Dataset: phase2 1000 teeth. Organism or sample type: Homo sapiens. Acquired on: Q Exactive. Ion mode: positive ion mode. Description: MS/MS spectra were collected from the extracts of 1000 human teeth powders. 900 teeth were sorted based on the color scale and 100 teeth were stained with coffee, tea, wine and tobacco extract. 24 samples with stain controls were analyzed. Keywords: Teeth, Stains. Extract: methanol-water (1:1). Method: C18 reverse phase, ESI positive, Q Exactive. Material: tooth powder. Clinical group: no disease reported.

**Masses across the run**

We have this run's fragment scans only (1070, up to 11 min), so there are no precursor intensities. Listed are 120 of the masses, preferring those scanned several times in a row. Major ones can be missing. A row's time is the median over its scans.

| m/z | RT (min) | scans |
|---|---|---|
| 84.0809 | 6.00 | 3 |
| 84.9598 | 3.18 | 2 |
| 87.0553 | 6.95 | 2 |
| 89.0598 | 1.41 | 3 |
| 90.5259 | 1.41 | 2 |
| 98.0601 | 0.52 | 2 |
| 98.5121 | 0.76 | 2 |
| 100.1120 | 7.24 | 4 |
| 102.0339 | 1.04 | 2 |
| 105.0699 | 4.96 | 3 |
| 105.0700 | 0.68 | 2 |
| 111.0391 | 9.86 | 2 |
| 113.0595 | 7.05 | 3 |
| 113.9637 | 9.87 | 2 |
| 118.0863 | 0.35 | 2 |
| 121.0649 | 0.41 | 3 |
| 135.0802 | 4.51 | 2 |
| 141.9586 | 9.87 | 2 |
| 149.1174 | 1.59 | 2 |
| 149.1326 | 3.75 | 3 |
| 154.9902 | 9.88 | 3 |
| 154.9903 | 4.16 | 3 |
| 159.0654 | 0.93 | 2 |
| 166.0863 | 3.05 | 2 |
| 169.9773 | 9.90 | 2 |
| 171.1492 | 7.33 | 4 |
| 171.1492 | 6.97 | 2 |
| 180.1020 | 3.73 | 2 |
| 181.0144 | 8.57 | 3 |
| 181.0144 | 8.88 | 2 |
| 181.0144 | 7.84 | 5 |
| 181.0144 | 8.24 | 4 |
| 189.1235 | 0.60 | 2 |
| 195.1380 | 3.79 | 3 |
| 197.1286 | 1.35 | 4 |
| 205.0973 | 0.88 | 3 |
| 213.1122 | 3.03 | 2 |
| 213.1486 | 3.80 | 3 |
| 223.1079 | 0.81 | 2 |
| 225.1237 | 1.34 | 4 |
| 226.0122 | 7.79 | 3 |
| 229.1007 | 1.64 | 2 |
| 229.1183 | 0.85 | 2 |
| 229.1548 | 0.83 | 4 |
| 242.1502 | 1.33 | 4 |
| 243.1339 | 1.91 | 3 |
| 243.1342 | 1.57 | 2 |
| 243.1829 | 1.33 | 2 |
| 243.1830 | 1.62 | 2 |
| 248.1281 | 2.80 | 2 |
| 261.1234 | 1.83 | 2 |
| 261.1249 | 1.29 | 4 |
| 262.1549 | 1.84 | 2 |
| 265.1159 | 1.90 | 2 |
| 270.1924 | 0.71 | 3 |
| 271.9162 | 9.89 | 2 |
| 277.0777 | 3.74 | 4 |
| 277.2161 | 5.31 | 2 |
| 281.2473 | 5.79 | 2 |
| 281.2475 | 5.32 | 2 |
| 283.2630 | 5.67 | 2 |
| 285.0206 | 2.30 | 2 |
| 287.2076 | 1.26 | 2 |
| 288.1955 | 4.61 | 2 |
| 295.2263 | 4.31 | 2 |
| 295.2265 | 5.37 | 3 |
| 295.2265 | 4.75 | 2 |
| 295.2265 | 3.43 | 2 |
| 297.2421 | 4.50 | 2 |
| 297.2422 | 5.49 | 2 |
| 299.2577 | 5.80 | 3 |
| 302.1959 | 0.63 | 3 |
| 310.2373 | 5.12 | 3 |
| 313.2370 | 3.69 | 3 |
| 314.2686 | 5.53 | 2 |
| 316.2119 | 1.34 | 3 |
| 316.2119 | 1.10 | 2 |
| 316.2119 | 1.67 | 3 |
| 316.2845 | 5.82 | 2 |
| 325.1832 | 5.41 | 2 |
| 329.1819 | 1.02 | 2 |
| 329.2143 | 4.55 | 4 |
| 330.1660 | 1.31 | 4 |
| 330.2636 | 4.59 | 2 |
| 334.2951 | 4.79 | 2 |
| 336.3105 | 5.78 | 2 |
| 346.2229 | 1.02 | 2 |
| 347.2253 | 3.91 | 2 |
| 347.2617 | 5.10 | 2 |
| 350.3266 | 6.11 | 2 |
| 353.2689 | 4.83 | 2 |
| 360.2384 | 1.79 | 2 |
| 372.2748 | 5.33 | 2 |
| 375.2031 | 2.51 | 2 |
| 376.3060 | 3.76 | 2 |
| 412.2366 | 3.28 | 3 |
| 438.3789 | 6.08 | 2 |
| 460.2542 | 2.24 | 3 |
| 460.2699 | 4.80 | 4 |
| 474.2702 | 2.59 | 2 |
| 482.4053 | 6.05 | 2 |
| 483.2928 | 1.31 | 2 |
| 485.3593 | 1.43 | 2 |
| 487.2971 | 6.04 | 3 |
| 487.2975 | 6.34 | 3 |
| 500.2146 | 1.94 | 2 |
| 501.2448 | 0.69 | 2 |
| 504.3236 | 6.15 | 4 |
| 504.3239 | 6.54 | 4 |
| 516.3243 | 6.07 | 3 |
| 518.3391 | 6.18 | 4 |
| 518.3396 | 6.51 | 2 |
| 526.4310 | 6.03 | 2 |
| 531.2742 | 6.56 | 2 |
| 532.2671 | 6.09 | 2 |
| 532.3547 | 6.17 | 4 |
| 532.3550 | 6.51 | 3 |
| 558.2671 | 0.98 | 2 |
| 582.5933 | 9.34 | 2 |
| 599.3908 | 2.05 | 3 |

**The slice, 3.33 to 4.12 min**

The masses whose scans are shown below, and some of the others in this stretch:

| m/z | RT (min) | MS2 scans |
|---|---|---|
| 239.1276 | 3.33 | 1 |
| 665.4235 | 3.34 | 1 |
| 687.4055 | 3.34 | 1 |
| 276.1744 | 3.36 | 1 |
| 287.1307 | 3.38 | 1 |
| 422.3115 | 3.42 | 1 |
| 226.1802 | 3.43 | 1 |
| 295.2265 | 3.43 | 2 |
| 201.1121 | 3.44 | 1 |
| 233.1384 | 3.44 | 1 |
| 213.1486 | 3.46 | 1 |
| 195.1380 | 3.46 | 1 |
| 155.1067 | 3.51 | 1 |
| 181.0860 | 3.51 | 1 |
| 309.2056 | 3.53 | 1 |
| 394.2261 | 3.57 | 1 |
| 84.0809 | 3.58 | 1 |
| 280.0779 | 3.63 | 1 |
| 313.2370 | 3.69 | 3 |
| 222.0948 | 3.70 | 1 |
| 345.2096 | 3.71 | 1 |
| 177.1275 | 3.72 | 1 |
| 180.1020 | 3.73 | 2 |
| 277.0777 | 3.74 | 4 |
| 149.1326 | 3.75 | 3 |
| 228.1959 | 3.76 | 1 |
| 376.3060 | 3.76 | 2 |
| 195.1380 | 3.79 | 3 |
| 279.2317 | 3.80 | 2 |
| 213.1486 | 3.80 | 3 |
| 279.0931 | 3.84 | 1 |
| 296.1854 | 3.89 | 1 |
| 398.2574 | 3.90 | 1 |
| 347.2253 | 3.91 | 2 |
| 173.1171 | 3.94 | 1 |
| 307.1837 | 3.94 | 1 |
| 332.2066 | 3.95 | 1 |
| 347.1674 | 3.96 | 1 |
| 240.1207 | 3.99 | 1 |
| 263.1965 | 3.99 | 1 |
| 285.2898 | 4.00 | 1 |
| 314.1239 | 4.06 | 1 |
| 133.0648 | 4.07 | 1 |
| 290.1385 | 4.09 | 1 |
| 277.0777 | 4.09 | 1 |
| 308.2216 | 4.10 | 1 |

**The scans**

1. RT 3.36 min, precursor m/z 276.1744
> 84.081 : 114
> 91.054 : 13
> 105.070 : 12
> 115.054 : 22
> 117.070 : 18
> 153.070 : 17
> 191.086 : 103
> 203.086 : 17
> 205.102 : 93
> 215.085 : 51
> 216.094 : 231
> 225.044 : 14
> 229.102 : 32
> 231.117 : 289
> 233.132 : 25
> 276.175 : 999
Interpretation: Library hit: cyclobenzaprine; C20H21N; [M+H]+; CN(C)CCC=C1c2ccccc2C=Cc2ccccc21.
Peak formulas, by exact mass:
m/z 84.081 C5H10N+
m/z 91.054 C7H7+ benzyl/tropylium
m/z 105.070 C8H9+
m/z 115.054 C9H7+
m/z 117.070 C9H9+
m/z 153.070 C12H9+
m/z 191.086 C15H11+ (C5H11N lost)
m/z 203.086 C16H11+ (piece *C=C1c2ccccc2C=Cc2ccccc21)
m/z 205.102 C16H13+ (piece *C=C1c2ccccc2C=Cc2ccccc21)
m/z 216.094 C17H12+•
m/z 231.117 C18H15+ (C2H7N lost)
m/z 233.132 C18H17+ (C2H5N lost)
m/z 276.175 C20H22N+ (precursor)

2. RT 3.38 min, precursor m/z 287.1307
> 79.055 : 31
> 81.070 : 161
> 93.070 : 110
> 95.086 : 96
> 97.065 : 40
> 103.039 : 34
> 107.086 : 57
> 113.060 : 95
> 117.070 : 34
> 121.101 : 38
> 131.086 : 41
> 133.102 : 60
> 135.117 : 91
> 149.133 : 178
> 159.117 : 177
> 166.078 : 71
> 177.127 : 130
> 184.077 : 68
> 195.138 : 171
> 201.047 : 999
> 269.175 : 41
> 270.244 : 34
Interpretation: C17H19ClN2, seen as [M+H]+; assigned to 1-[(4-Chlorophenyl)phenylmethyl]piperazine, Clc1ccc(C(c2ccccc2)N2CCNCC2)cc1. Confidence 1.00. Likely class: Benzene and substituted derivatives.
Peak formulas, by exact mass:
m/z 81.070 C6H9+
m/z 93.070 C7H9+
m/z 95.086 C7H11+
m/z 107.086 C8H11+
m/z 131.086 C10H11+
m/z 133.102 C10H13+
m/z 135.117 C10H15+
m/z 149.133 C11H17+
m/z 159.117 C12H15+
m/z 201.047 C13H10Cl+ (piece *C(c1ccccc1)c1ccc(Cl)cc1)
Structure candidates for C17H19ClN2 [M+H]+, most likely first:
1-[(4-Chlorophenyl)phenylmethyl]piperazine, Clc1ccc(C(c2ccccc2)N2CCNCC2)cc1 1.00
other 0.00

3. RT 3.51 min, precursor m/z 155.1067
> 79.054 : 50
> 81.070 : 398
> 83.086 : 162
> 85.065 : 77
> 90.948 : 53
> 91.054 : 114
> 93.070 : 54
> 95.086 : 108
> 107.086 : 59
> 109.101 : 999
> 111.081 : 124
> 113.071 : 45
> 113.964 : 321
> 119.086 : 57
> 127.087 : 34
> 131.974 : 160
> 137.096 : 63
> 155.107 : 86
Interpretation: Composition C9H15O2+; not identified further. Confidence 1.00.
Peak formulas, by exact mass:
m/z 79.054 C6H7+ (C3H8O2 lost)
m/z 81.070 C6H9+ (C3H6O2 lost)
m/z 83.086 C6H11+ (C3H4O2 lost)
m/z 85.065 C5H9O+ (C4H6O lost)
m/z 91.054 C7H7+
m/z 93.070 C7H9+ (C2H6O2 lost)
m/z 95.086 C7H11+ (C2H4O2 lost)
m/z 107.086 C8H11+ (CH4O2 lost)
m/z 109.101 C8H13+ (CH2O2 lost)
m/z 111.081 C7H11O+ (C2H4O lost)
m/z 119.086 C9H11+ (2 H2O lost)
m/z 137.096 C9H13O+ (H2O lost)
m/z 155.107 C9H15O2+ (precursor)

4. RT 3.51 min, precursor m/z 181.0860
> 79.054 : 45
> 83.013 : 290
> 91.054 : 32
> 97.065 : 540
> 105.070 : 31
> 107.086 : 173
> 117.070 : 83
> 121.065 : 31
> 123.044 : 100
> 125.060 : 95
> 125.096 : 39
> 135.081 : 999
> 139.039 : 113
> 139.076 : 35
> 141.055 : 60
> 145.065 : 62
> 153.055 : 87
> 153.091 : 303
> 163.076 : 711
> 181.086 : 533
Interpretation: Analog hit: 3,4-dihydroxyphenylglycol | OCC(O)c1ccc(O)c(O)c1 | [M+H-H2O]+ | delta +28.0313 | +C2H4. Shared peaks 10, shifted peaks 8. Ion formula C10H13O3+. The scaffold is a hypothesis.
Peak formulas, by exact mass:
m/z 79.054 C6H7+
m/z 97.065 C6H9O+ (C4H4O2 lost)
m/z 107.086 C8H11+ (C2H2O3 lost)
m/z 121.065 C8H9O+ (C2H4O2 lost)
m/z 123.044 C7H7O2+ (C3H6O lost)
m/z 125.060 C7H9O2+ (C3H4O lost)
m/z 125.096 C8H13O+ (C2O2 lost)
m/z 135.081 C9H11O+ (CH2O2 lost)
m/z 139.039 C7H7O3+ (C3H6 lost)
m/z 139.076 C8H11O2+ (C2H2O lost)
m/z 153.055 C8H9O3+ (C2H4 lost)
m/z 153.091 C9H13O2+ (CO lost)
m/z 163.076 C10H11O2+ (H2O lost)
m/z 181.086 C10H13O3+ (precursor)

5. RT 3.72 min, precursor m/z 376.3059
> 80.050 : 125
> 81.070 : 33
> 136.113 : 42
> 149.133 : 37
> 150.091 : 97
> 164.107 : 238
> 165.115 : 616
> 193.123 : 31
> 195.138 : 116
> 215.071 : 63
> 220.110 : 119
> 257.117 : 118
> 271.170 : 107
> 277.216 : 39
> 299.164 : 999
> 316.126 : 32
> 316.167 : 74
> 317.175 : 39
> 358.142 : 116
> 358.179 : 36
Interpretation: Ion formula probably C20H42NO5+. A better scan would help confirm this.

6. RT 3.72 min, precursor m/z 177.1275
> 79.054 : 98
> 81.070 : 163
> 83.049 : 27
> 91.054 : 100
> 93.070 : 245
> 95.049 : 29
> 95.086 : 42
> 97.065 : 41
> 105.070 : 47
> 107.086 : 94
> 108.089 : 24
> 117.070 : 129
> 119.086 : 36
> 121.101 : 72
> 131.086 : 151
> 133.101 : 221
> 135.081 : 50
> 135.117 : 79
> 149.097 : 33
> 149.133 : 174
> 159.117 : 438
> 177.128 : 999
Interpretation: Composition C12H17O+; not identified further. Confidence 1.00.
Peak formulas, by exact mass:
m/z 79.054 C6H7+ (C6H10O lost)
m/z 81.070 C6H9+ (C6H8O lost)
m/z 83.049 C5H7O+ (C7H10 lost)
m/z 91.054 C7H7+ (C5H10O lost)
m/z 93.070 C7H9+ (C5H8O lost)
m/z 95.049 C6H7O+ (C6H10 lost)
m/z 95.086 C7H11+ (C5H6O lost)
m/z 97.065 C6H9O+ (C6H8 lost)
m/z 105.070 C8H9+ (C4H8O lost)
m/z 107.086 C8H11+ (C4H6O lost)
m/z 117.070 C9H9+ (C3H8O lost)
m/z 119.086 C9H11+ (C3H6O lost)
m/z 121.101 C9H13+ (C3H4O lost)
m/z 131.086 C10H11+ (C2H6O lost)
m/z 133.101 C10H13+ (C2H4O lost)
m/z 135.081 C9H11O+ (C3H6 lost)
m/z 135.117 C10H15+ (C2H2O lost)
m/z 149.097 C10H13O+ (C2H4 lost)
m/z 149.133 C11H17+ (CO lost)
m/z 159.117 C12H15+ (H2O lost)
m/z 177.128 C12H17O+ (precursor)

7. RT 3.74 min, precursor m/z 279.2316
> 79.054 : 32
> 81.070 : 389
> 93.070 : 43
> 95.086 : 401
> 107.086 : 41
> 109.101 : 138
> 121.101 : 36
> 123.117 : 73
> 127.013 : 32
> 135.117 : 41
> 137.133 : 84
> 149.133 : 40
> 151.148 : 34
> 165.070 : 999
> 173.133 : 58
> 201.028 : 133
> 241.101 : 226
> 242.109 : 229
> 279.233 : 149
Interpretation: Ion formula probably C18H31O2+.

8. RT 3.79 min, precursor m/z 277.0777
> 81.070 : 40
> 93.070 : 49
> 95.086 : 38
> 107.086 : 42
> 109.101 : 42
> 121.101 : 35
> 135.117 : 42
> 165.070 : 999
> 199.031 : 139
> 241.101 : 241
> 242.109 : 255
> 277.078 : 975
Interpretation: [M+H-H2O]+ of C19H15ClO; best candidate, uncertain: (2-Chlorophenyl)diphenylmethanol, OC(c1ccccc1)(c1ccccc1)c1ccccc1Cl. Confidence 0.67.
Peak formulas, by exact mass:
m/z 93.070 C7H9+
m/z 165.070 C13H9+
m/z 199.031 C13H8Cl+ (C6H6 lost)
m/z 241.101 C19H13+ (HCl lost)
m/z 242.109 C19H14+•
m/z 277.078 C19H14Cl+ (precursor)
Structure candidates for C19H15ClO [M+H-H2O]+, most likely first:
(2-Chlorophenyl)diphenylmethanol, OC(c1ccccc1)(c1ccccc1)c1ccccc1Cl 0.67
(4-chlorophenyl)-diphenylmethanol, OC(c1ccccc1)(c1ccccc1)c1ccc(Cl)cc1 0.03
other 0.30

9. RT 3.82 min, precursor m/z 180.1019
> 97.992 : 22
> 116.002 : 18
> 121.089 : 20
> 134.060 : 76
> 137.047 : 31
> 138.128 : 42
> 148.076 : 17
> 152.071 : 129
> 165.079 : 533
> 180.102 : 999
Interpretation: [M+H]+ of C10H13NO2; best candidate, uncertain: ethyl 4-(methylamino)benzoate, CCOC(=O)c1ccc(NC)cc1. Confidence 0.62. Likely class: Benzene and substituted derivatives.
Peak formulas, by exact mass:
m/z 134.060 C8H8NO+ (C2H6O lost)
m/z 152.071 C8H10NO2+ (C2H4 lost)
m/z 165.079 C9H11NO2+•
m/z 180.102 C10H14NO2+ (precursor)
Structure candidates for C10H13NO2 [M+H]+, most likely first:
ethyl 4-(methylamino)benzoate, CCOC(=O)c1ccc(NC)cc1 0.62
methyl 4-(dimethylamino)benzoate, COC(=O)c1ccc(N(C)C)cc1 0.04
other 0.34

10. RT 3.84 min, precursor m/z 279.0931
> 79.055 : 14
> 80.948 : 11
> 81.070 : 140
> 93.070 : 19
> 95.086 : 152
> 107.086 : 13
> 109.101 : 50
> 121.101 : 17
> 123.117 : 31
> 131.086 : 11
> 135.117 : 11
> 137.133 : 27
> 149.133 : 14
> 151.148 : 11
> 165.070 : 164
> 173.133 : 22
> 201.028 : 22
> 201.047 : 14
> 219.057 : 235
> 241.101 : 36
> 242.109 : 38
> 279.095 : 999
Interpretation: Composition C18H16OP+; not identified further.

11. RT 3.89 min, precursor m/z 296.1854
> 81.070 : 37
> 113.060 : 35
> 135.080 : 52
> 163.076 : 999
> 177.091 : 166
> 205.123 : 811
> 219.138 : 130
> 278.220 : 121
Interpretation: Ion formula probably C16H26NO4+. Confidence 0.84.
Peak formulas, by exact mass:
m/z 135.080 C9H11O+
m/z 163.076 C10H11O2+
m/z 177.091 C11H13O2+
m/z 205.123 C13H17O2+ (C3H9NO2 lost)
m/z 219.138 C14H19O2+ (C2H7NO2 lost)

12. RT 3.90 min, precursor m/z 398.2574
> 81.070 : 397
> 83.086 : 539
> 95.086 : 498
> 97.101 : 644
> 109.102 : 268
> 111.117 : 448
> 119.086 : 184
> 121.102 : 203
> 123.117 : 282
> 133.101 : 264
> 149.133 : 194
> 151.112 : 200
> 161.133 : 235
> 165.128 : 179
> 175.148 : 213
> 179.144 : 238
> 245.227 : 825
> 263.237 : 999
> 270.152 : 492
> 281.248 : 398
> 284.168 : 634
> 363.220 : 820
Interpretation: Losses from the precursor: H2O + NH3 to 363.220. By mass alone: 165.128 C11H17O+, 161.133 C12H17+, 151.112 C10H15O+, 149.133 C11H17+, 133.101 C10H13+, 123.117 C9H15+, 121.102 C9H13+, 119.086 C9H11+, 111.117 C8H15+, 109.102 C8H13+, 97.101 C7H13+, 95.086 C7H11+, 83.086 C6H11+, 81.070 C6H9+. Formula: undetermined. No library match.

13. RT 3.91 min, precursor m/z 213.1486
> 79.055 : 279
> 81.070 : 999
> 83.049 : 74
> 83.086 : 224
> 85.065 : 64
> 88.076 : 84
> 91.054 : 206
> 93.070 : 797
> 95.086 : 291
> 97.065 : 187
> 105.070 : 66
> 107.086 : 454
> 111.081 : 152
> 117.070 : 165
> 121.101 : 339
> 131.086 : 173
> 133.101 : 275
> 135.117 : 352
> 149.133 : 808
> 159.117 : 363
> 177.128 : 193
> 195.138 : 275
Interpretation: Composition C12H21O3+; not identified further. Confidence 1.00.
Peak formulas, by exact mass:
m/z 79.055 C6H7+
m/z 81.070 C6H9+
m/z 83.049 C5H7O+
m/z 83.086 C6H11+
m/z 85.065 C5H9O+
m/z 91.054 C7H7+
m/z 93.070 C7H9+
m/z 95.086 C7H11+
m/z 97.065 C6H9O+
m/z 105.070 C8H9+
m/z 107.086 C8H11+
m/z 111.081 C7H11O+
m/z 117.070 C9H9+
m/z 121.101 C9H13+ (C3H8O3 lost)
m/z 131.086 C10H11+
m/z 133.101 C10H13+
m/z 135.117 C10H15+ (C2H6O3 lost)
m/z 149.133 C11H17+ (CH2O2 + H2O lost)
m/z 159.117 C12H15+ (3 H2O lost)
m/z 177.128 C12H17O+ (2 H2O lost)
m/z 195.138 C12H19O2+ (H2O lost)

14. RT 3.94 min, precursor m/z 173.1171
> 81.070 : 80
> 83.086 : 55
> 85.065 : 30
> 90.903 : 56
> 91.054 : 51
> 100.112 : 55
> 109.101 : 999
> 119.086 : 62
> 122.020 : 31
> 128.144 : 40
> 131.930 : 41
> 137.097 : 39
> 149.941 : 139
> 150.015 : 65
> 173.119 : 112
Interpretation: C9H17O3+; most likely C9H16O3 as [M+H]+. No structure assigned. Confidence 0.84.
Peak formulas, by exact mass:
m/z 81.070 C6H9+ (C3H8O3 lost)
m/z 83.086 C6H11+ (C3H6O3 lost)
m/z 91.054 C7H7+
m/z 109.101 C8H13+ (CH2O2 + H2O lost)
m/z 119.086 C9H11+ (3 H2O lost)
m/z 173.119 C9H17O3+ (precursor)

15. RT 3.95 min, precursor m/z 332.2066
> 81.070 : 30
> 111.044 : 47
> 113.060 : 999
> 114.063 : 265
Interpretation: C16H30NO6+; most likely C16H26O6 as [M+NH4]+. No structure assigned. A better scan would help confirm this. Confidence 0.92.
Peak formulas, by exact mass:
m/z 111.044 C6H7O2+
m/z 113.060 C6H9O2+

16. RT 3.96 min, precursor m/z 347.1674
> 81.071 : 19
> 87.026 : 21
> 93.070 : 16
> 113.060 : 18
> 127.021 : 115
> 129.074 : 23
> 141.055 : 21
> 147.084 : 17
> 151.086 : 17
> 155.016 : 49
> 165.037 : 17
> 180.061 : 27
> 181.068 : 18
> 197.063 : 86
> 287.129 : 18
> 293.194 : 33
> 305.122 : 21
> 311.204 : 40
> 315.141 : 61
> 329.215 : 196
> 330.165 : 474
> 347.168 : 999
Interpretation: Ion formula probably C20H27O3S+. Confidence 0.53.
Peak formulas, by exact mass:
m/z 87.026 C4H7S+
m/z 127.021 C6H7OS+
m/z 129.074 C7H13S+
m/z 141.055 C7H9O3+
m/z 155.016 C7H7O2S+
m/z 197.063 C10H13O2S+
m/z 305.122 C17H21O3S+ (C3H6 lost)
m/z 315.141 C19H23O2S+ (CH4O lost)
m/z 330.165 C20H26O2S+•
m/z 347.168 C20H27O3S+ (precursor)
Structure candidates for C20H26O3S [M+H]+, most likely first:
Cc1cc(O)c(C(C)C)cc1S(=O)c1cc(C(C)C)c(O)cc1C (in silico) 0.12
other 0.88

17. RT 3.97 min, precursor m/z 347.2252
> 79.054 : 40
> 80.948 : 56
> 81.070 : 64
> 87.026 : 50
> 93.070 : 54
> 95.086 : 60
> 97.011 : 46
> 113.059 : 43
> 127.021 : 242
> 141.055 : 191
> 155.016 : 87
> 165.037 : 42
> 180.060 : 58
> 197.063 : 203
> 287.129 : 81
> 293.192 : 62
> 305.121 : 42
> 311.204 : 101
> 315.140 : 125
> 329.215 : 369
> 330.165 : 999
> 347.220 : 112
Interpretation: Losses from the precursor: H2O to 329.215, 2 H2O to 311.204. By mass alone: 141.055 C7H9O3+, 95.086 C7H11+, 93.070 C7H9+, 81.070 C6H9+. Formula: undetermined. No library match.

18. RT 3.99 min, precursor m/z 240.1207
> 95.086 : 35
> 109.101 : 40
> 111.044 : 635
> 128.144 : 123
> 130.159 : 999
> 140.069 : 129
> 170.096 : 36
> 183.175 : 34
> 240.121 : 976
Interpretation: Ion formula probably C10H19NNaO4+. A better scan would help confirm this.

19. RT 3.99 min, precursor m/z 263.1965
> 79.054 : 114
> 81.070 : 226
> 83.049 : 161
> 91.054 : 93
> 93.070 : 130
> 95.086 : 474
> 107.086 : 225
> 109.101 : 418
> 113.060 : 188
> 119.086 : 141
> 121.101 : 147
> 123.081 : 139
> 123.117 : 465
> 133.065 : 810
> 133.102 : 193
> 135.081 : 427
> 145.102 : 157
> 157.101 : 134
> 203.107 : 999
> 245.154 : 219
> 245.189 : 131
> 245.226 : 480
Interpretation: Ion formula probably C13H23N6+. This spectrum alone may not be enough to confirm it.

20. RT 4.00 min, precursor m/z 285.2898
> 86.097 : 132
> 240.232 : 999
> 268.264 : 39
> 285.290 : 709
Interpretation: Likely N-[3-(Dimethylamino)propyl]dodecanamide, CCCCCCCCCCCC(=O)NCCCN(C)C or a close isomer (C17H36N2O, [M+H]+). Confidence 0.88.
Peak formulas, by exact mass:
m/z 86.097 C5H12N+
m/z 240.232 C15H30NO+ (C2H7N lost)
m/z 285.290 C17H37N2O+ (precursor)

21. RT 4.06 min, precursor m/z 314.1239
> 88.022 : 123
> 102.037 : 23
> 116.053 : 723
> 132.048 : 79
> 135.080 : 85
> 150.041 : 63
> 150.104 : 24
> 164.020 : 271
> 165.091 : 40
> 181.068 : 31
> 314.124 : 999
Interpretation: Formula candidates: C15H24NO2S2+, score 0.79. If right, neutral C15H23NO2S2, [M+H]+. Assuming C15H24NO2S2+: fragment formulas: 181.068 C10H13OS+, 165.091 C10H13O2+, 164.020 C5H10NOS2+, 150.041 C5H12NS2+, 135.080 C9H11O+, 132.048 C5H10NOS+, 116.053 C5H10NS+, 88.022 C3H6NS+. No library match.

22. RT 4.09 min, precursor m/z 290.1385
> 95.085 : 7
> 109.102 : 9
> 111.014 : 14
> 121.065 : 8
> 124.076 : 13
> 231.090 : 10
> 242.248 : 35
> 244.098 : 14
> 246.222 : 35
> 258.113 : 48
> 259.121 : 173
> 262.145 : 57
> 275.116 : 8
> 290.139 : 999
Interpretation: Ion formula probably C16H20NO4+. Confidence 0.59.
Peak formulas, by exact mass:
m/z 95.085 C7H11+
m/z 109.102 C8H13+
m/z 121.065 C8H9O+
m/z 124.076 C7H10NO+
m/z 258.113 C15H16NO3+ (CH4O lost)
m/z 259.121 C15H17NO3+•
m/z 262.145 C15H20NO3+ (CO lost)
m/z 290.139 C16H20NO4+ (precursor)

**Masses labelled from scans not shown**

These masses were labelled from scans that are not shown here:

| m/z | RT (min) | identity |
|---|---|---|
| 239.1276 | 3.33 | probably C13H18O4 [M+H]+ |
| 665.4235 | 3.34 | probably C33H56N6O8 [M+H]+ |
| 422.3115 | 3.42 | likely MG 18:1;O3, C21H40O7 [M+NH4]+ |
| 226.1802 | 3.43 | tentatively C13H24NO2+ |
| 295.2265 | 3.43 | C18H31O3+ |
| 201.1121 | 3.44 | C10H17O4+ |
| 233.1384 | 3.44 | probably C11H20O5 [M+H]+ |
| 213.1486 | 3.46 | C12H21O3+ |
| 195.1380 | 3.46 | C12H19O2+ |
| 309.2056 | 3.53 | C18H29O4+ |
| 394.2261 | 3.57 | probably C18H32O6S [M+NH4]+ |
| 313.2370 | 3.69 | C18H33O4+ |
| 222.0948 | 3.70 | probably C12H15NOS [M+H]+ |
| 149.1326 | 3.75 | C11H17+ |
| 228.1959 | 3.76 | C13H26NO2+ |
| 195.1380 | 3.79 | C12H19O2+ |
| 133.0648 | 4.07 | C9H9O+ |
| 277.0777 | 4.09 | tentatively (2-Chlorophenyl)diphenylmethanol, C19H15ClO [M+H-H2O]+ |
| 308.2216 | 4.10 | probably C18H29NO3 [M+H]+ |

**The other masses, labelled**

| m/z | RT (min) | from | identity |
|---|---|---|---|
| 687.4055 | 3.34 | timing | probably [M+Na]+ of the molecule that gives 665.4235 (C33H56N6O8) |
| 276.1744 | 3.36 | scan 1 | putatively cyclobenzaprine, C20H21N [M+H]+ |
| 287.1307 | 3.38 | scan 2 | 1-[(4-Chlorophenyl)phenylmethyl]piperazine, C17H19ClN2 [M+H]+ |
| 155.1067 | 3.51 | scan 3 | C9H15O2+ |
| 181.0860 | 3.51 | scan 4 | C10H13O3+ |
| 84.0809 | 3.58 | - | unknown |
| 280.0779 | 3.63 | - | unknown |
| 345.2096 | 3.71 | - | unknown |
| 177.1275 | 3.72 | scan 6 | C12H17O+ |
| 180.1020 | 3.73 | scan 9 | tentatively ethyl 4-(methylamino)benzoate, C10H13NO2 [M+H]+ |
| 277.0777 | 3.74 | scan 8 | tentatively (2-Chlorophenyl)diphenylmethanol, C19H15ClO [M+H-H2O]+ |
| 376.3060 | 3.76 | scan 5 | tentatively C20H42NO5+ |
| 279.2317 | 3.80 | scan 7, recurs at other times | tentatively C18H31O2+ (perhaps background, or a peak's tail) |
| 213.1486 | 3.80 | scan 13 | C12H21O3+ |
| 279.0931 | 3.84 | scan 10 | probably C18H16OP+ |
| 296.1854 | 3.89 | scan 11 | tentatively C16H26NO4+ |
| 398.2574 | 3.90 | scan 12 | unknown |
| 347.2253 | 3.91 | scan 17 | unknown |
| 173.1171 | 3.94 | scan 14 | probably C9H16O3 [M+H]+ |
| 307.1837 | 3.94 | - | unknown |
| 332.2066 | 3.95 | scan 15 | probably C16H26O6 [M+NH4]+ |
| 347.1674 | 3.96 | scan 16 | tentatively C20H27O3S+ |
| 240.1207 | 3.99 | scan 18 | tentatively C10H19NNaO4+ |
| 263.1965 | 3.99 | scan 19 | tentatively C13H23N6+ |
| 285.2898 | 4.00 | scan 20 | likely N-[3-(Dimethylamino)propyl]dodecanamide or an isomer, C17H36N2O [M+H]+, usually a lab contaminant |
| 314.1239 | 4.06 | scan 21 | unknown |
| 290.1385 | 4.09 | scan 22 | tentatively C16H20NO4+ |

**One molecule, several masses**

- At 3.34 min, 2 masses probably come from one molecule, C33H56N6O8: 665.4235 [M+H]+ and 687.4055 [M+Na]+.